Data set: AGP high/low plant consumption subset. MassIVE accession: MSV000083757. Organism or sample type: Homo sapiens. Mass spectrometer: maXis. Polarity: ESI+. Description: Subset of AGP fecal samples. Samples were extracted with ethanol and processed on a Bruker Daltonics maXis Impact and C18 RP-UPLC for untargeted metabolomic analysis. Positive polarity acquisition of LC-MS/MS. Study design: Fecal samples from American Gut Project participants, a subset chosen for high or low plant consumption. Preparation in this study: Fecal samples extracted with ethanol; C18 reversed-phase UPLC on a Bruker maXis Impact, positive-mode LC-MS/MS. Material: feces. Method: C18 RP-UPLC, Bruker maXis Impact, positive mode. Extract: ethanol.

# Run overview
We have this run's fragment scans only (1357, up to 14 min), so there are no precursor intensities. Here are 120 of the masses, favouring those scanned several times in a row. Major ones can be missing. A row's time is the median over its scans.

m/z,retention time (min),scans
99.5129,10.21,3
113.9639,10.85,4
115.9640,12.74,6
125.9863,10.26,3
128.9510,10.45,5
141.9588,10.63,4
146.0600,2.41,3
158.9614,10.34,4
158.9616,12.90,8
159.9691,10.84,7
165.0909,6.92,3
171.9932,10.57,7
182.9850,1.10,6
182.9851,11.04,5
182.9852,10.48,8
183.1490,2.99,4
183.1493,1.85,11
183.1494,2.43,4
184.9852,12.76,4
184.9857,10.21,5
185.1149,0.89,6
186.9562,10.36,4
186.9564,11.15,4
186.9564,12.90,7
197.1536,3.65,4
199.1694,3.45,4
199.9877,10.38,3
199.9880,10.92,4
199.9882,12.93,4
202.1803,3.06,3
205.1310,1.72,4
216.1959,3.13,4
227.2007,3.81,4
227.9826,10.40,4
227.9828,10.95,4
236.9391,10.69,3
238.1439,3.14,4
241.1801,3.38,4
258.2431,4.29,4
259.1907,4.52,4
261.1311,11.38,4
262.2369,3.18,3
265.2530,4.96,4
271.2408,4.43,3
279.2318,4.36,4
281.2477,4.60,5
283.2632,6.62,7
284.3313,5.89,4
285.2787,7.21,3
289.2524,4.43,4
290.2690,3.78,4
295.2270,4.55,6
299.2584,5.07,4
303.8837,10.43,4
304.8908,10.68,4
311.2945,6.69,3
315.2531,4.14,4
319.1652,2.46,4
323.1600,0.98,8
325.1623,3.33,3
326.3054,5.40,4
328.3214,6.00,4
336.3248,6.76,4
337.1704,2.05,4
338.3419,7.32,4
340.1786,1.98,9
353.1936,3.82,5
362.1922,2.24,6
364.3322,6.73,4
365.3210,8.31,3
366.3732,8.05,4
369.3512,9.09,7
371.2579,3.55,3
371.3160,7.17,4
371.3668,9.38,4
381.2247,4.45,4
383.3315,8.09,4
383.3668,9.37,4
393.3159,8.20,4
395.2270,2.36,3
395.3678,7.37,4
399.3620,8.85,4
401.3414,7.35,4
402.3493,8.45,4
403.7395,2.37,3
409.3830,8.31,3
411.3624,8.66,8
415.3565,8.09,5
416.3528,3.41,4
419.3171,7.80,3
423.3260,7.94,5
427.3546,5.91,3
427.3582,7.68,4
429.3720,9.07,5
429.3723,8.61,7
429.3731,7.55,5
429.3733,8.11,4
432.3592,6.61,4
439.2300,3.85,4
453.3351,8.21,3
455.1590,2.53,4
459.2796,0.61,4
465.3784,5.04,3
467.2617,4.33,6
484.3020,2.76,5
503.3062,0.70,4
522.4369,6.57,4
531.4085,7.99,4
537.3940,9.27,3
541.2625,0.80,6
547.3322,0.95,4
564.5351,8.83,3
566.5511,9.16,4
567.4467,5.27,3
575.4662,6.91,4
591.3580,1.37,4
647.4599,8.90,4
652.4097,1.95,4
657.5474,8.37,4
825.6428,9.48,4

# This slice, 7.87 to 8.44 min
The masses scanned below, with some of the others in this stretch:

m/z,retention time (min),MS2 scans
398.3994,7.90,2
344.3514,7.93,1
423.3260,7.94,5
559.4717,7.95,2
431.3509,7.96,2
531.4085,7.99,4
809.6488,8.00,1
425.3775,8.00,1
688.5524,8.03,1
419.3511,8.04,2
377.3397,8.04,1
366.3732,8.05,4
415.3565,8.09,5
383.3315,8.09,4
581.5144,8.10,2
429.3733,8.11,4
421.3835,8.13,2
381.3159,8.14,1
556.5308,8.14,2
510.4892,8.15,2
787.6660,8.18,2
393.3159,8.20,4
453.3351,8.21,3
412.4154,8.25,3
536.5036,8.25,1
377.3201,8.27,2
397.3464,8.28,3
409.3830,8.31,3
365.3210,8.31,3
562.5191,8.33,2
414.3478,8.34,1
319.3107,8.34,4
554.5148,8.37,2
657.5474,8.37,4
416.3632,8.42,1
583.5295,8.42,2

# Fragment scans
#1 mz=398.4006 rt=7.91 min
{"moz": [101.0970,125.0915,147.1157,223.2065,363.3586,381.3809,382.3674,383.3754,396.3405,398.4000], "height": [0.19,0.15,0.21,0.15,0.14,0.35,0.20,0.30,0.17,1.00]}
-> Small ions: 101.0970 C6H13O+. No formula scored well. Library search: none.

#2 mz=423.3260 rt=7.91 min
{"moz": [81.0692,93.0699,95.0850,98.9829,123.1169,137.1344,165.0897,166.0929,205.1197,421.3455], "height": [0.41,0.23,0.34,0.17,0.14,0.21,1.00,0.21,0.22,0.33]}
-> Ion formula probably C29H43O2+.

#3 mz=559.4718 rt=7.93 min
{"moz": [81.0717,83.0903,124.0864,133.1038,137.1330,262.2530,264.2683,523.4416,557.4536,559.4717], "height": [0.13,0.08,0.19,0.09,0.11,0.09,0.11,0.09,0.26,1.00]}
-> Ion formula probably C36H63O4+. This scan alone may not settle the call.

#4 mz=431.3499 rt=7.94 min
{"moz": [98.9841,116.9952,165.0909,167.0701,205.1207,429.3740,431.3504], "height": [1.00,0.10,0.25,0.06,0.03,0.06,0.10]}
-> Tentative formulas, best first: C26H48NaO3+ 0.11. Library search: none.

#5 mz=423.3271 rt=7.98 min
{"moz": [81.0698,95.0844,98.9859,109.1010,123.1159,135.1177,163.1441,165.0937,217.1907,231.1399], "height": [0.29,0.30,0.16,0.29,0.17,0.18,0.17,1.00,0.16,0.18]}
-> Ion formula probably C29H43O2+.

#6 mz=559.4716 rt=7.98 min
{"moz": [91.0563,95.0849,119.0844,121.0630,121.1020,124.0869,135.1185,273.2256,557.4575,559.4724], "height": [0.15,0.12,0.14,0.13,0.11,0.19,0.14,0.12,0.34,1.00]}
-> Ion formula probably C36H63O4+.

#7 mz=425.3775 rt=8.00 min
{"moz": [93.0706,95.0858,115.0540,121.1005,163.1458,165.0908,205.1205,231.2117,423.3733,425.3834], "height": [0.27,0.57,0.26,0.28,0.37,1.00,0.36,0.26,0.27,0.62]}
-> Small ions: 115.0540 C9H7+, 95.0858 C7H11+, 93.0706 C7H9+. No formula scored well. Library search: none.

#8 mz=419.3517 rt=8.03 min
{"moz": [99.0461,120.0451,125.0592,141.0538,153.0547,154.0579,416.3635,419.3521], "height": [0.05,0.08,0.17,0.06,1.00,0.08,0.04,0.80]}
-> Ion formula probably C27H47O3+. This scan alone may not settle the call.
Peak formulas, by exact mass:
  125.0592 = C7H9O2+
  141.0538 = C7H9O3+
  153.0547 = C8H9O3+
  419.3521 = C27H47O3+ (precursor)

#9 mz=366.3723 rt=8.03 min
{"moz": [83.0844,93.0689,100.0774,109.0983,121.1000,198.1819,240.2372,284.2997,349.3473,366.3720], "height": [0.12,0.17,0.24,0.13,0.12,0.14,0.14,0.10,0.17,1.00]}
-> Composition C24H48NO+; not identified further. This scan alone may not settle the call.

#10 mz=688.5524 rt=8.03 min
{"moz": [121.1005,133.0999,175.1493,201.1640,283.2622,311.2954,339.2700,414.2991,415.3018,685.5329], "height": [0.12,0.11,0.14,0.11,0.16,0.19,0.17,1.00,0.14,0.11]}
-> Ion formula probably C42H74NO6+.
Peak formulas, by exact mass:
  121.1005 = C9H13+
  175.1493 = C13H19+
  201.1640 = C15H21+
  283.2622 = C18H35O2+
  311.2954 = C20H39O2+
  339.2700 = C24H35O+
  414.2991 = C26H40NO3+

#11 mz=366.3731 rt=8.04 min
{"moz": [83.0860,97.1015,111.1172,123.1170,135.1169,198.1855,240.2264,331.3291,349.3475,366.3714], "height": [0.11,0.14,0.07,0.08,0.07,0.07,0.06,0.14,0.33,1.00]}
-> Probably FA 24:1 amide, C24H47NO, as [M+H]+.
Peak formulas, by exact mass:
  83.0860 = C6H11+
  97.1015 = C7H13+
  111.1172 = C8H15+
  123.1170 = C9H15+
  135.1169 = C10H15+
  198.1855 = C12H24NO+
  349.3475 = C24H45O+ (loss of NH3)
  366.3714 = C24H48NO+ (precursor)

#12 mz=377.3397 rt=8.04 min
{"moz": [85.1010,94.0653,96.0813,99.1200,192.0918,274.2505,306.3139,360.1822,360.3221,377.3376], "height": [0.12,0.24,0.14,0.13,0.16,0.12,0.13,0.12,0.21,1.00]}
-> Small ions: 96.0813 C6H10N+, 94.0653 C6H8N+, 85.1010 C6H13+. No formula scored well. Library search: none.

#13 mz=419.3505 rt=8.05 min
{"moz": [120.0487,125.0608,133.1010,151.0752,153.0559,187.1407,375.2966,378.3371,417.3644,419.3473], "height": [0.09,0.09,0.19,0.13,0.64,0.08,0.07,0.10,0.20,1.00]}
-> Small ions: 133.1010 C10H13+. No formula scored well. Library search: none.

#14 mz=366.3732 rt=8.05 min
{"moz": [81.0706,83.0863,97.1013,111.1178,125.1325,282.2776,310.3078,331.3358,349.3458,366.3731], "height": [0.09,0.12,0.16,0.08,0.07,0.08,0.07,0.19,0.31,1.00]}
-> Tentatively the lipid FA 24:1 amide (C24H47NO, [M+H]+).
Peak formulas, by exact mass:
  81.0706 = C6H9+
  83.0863 = C6H11+
  97.1013 = C7H13+
  111.1178 = C8H15+
  125.1325 = C9H17+
  331.3358 = C24H43+ (loss of H2O + NH3)
  349.3458 = C24H45O+ (loss of NH3)
  366.3731 = C24H48NO+ (precursor)

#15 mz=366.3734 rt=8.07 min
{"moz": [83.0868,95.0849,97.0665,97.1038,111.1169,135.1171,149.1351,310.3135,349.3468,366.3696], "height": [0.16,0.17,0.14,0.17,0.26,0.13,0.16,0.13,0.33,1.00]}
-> Neutral losses: NH3 to 349.3468. Tentative formulas, best first: C24H48NO+ 0.71. The first would be C24H47NO as [M+H]+. Assuming C24H48NO+: fragment formulas: 349.3468 C24H45O+, 135.1171 C10H15+, 111.1169 C8H15+, 95.0849 C7H11+. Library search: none.

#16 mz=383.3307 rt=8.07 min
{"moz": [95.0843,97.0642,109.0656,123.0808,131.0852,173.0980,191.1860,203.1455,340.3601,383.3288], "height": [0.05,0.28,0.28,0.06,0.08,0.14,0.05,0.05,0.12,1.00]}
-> Small ions: 131.0852 C10H11+, 123.0808 C8H11O+, 109.0656 C7H9O+. No formula scored well. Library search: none.

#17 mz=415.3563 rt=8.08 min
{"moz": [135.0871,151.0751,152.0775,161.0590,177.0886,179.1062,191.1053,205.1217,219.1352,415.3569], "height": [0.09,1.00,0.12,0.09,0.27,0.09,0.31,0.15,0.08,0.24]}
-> Composition C28H47O2+; not identified further. This scan alone may not settle the call.
Possible structures for C28H46O2 [M+H]+ (probability):
  0.14 CC(C)=CCCC(C)CCCC(C)CCCC1(C)CCc2cc(O)c(C)c(C)c2O1
  0.06 CC(C)=CCCC(C)CCCC(C)CCCC1(C)CCc2c(C)c(O)cc(C)c2O1
  0.80 not listed
Peak formulas, by exact mass:
  151.0751 = C9H11O2+
  161.0590 = C10H9O2+
  179.1062 = C11H15O2+
  205.1217 = C13H17O2+
  415.3569 = C28H47O2+ (precursor)

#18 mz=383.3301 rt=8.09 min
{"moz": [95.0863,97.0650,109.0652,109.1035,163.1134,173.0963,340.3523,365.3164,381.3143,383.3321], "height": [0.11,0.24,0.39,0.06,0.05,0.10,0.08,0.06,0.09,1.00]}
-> Ion formula probably C27H43O+. Class: Steroids and steroid derivatives.
Possible structures (probability):
  0.15 CCC(C)C=CC(C)C1CCC2C3CCC4=CC(=O)CCC4(C)C3CCC12C as [M+H]+
  0.08 CC(C)CCCC(C)C1CCC2C3=CCC4=CC(=O)CCC4(C)C3CCC21C as [M+H]+
  0.07 CC(C)CCCC(C)C1(O)CCC2C3CCC4=CC(=O)CCC4(C)C3CCC21C as [M+H-H2O]+
  0.04 CC(C)CCCC(C)C1=CCC2C3CCC4=CC(=O)CCC4(C)C3CCC12C as [M+H]+
  0.04 C=C(CCCC(C)C)C1CCC2C3CCC4=CC(=O)CCC4(C)C3CCC12C as [M+H]+
  0.62 not listed
Peak formulas, by exact mass:
  95.0863 = C7H11+
  97.0650 = C6H9O+
  109.0652 = C7H9O+
  173.0963 = C12H13O+
  383.3321 = C27H43O+ (precursor)

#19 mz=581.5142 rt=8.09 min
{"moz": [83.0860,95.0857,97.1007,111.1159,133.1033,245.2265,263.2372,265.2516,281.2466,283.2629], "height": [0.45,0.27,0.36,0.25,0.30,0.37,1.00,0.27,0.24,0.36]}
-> Ion formula probably C36H69O5+.
Possible structures for C36H68O5 [M+H]+ (probability):
  0.16 12-(12-hydroxyoctadecanoyloxy)octadec-9-enoic acid, CCCCCCC(O)CCCCCCCCCCC(=O)OC(CC=CCCCCCCCC(=O)O)CCCCCC
  0.07 [(Z,12R)-12-hydroxyoctadec-9-enoyl] 12-hydroxyoctadecanoate, CCCCCCC(O)CC=CCCCCCCCC(=O)OC(=O)CCCCCCCCCCC(O)CCCCCC
  0.77 not listed
Peak formulas, by exact mass:
  83.0860 = C6H11+
  95.0857 = C7H11+
  97.1007 = C7H13+
  245.2265 = C18H29+
  263.2372 = C18H31O+
  265.2516 = C18H33O+
  281.2466 = C18H33O2+
  283.2629 = C18H35O2+

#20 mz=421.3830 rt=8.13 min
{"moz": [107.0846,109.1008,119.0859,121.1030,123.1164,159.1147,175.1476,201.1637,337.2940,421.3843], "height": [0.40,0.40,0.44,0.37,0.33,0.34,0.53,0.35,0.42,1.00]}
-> Small ions: 123.1164 C9H15+, 119.0859 C9H11+, 109.1008 C8H13+. No formula scored well. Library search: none.

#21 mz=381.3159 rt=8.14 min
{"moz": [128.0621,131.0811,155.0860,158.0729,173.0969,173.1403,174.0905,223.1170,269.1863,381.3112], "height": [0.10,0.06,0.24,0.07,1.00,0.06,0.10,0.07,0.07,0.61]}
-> Tentative formulas, best first: C27H41O+ 0.71. Assuming C27H41O+: assigned product ions: 173.0969 C12H13O+, 155.0860 C12H11+. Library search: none.

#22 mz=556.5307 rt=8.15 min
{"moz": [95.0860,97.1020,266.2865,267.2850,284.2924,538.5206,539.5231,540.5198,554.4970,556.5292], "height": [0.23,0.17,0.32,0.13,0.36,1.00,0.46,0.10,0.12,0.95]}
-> Composition C34H70NO4+; not identified further. This scan alone may not settle the call.

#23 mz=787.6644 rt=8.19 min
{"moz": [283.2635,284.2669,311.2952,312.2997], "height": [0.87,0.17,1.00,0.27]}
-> [M+H]+ of C46H90O9; a weak lead is CCCCCCCCCCCCCCCCCC(=O)OCCOCCOCCOCCOCCOCCOC(=O)CCCCCCCCCCCCCCC or something close to it.
Possible structures for C46H90O9 [M+H]+ (probability):
  0.38 CCCCCCCCCCCCCCCCCC(=O)OCCOCCOCCOCCOCCOCCOC(=O)CCCCCCCCCCCCCCC
  0.62 not listed
Peak formulas, by exact mass:
  283.2635 = C18H35O2+
  311.2952 = C20H39O2+

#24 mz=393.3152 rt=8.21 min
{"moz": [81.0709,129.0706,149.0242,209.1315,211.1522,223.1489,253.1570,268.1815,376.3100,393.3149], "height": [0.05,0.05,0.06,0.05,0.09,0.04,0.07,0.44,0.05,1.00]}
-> Small ions: 129.0706 C10H9+. Tentative formulas, best first: C28H41O+ 0.23. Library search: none.

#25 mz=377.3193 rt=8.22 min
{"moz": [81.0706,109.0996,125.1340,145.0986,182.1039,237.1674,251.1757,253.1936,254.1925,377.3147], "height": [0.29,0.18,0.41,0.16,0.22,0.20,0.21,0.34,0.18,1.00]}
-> Small ions: 81.0706 C6H9+. No formula scored well. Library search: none.

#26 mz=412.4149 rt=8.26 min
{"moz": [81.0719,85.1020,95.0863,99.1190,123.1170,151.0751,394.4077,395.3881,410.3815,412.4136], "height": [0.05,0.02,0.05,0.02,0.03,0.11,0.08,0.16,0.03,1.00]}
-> Composition C26H54NO2+; not identified further.

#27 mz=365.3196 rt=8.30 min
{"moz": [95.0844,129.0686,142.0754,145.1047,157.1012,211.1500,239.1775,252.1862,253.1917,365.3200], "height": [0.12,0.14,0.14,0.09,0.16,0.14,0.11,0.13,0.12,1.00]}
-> Ion formula probably C27H41+.

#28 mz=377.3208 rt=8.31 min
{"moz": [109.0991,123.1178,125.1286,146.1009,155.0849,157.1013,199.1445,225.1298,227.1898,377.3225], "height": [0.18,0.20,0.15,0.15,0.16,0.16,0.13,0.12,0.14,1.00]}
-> Ion formula probably C28H41+. This scan alone may not settle the call.

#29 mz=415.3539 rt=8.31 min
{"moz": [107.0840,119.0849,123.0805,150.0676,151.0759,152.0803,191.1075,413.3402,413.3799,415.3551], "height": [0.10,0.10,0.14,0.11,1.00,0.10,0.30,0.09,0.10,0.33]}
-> Small ions: 151.0759 C9H11O2+, 123.0805 C8H11O+, 119.0849 C9H11+. Tentative formulas, best first: C23H47N2O4+ 0.20. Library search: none.

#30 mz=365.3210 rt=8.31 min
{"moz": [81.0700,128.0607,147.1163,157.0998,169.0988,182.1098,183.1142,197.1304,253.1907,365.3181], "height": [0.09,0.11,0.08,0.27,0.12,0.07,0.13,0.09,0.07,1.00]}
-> Small ions: 147.1163 C11H15+, 81.0700 C6H9+. No formula scored well. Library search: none.

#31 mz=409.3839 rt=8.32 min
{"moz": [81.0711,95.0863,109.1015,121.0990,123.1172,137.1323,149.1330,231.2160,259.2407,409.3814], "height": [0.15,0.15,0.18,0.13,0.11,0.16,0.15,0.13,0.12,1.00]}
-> Composition C30H49+; not identified further.

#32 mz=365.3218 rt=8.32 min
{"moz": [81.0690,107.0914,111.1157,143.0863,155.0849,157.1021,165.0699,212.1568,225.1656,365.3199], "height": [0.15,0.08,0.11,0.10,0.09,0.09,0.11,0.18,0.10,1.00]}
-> Ion formula probably C27H41+. This scan alone may not settle the call.

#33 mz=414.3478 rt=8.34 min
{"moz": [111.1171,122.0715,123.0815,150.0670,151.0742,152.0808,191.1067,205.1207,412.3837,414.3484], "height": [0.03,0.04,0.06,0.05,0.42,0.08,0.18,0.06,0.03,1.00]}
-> Small ions: 122.0715 C6H8N3+, 111.1171 C8H15+. No formula scored well. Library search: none.

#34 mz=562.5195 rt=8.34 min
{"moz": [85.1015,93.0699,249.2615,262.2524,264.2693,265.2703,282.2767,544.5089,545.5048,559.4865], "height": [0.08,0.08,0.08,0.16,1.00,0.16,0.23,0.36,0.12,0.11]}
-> Likely formula C36H67NO3 ([M+H]+, ion C36H68NO3+). Class: Sphingolipids.
Peak formulas, by exact mass:
  85.1015 = C6H13+
  93.0699 = C7H9+
  262.2524 = C18H32N+
  264.2693 = C18H34N+
  544.5089 = C36H66NO2+ (loss of H2O)

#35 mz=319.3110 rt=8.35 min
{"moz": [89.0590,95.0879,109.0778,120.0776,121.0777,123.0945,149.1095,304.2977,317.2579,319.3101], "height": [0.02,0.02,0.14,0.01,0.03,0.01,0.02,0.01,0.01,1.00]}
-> Composition C21H39N2+; not identified further.

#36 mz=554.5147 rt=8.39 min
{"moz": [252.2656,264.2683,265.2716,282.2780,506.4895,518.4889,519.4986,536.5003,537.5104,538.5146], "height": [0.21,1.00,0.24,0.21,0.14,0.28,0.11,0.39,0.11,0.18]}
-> Composition C34H68NO4+; not identified further. This scan alone may not settle the call.

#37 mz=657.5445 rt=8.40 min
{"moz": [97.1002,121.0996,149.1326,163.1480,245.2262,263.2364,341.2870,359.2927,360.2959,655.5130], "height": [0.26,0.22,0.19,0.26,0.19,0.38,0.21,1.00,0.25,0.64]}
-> Composition C42H73O5+; not identified further. This scan alone may not settle the call.

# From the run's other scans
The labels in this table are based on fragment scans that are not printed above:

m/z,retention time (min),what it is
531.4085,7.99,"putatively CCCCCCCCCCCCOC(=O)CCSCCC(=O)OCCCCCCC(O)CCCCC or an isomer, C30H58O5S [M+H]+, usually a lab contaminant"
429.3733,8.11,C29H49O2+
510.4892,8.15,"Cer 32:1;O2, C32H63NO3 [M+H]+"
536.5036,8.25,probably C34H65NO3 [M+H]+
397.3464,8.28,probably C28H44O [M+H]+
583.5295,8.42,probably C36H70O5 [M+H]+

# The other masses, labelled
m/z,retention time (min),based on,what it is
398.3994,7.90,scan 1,no label
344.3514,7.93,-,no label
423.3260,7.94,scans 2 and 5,tentatively C29H43O2+
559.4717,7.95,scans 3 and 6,tentatively C36H63O4+
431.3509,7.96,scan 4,no label
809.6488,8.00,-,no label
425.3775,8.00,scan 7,no label
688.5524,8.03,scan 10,tentatively C42H74NO6+
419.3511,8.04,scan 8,tentatively C27H47O3+
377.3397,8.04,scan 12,no label
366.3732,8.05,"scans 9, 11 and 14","likely FA 24:1 amide, C24H47NO [M+H]+, usually a lab contaminant"
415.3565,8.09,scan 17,probably C28H47O2+
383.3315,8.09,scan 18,tentatively C27H43O+
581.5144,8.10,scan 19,tentatively C36H69O5+
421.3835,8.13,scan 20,no label
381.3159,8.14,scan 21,no label
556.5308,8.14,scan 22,probably C34H70NO4+
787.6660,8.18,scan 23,"tentatively CCCCCCCCCCCCCCCCCC(=O)OCCOCCOCCOCCOCCOCCOC(=O)CCCCCCCCCCCCCCC or an isomer, C46H90O9 [M+H]+, usually a lab contaminant"
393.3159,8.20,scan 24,no label
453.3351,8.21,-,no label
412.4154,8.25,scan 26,probably C26H54NO2+
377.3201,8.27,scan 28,tentatively C28H41+
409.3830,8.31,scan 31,probably C30H49+
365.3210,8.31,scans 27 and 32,tentatively C27H41+
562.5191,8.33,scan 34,probably C36H67NO3 [M+H]+
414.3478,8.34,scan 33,no label
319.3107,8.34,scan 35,probably C21H39N2+
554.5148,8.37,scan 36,probably C34H68NO4+
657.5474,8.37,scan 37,probably C42H73O5+
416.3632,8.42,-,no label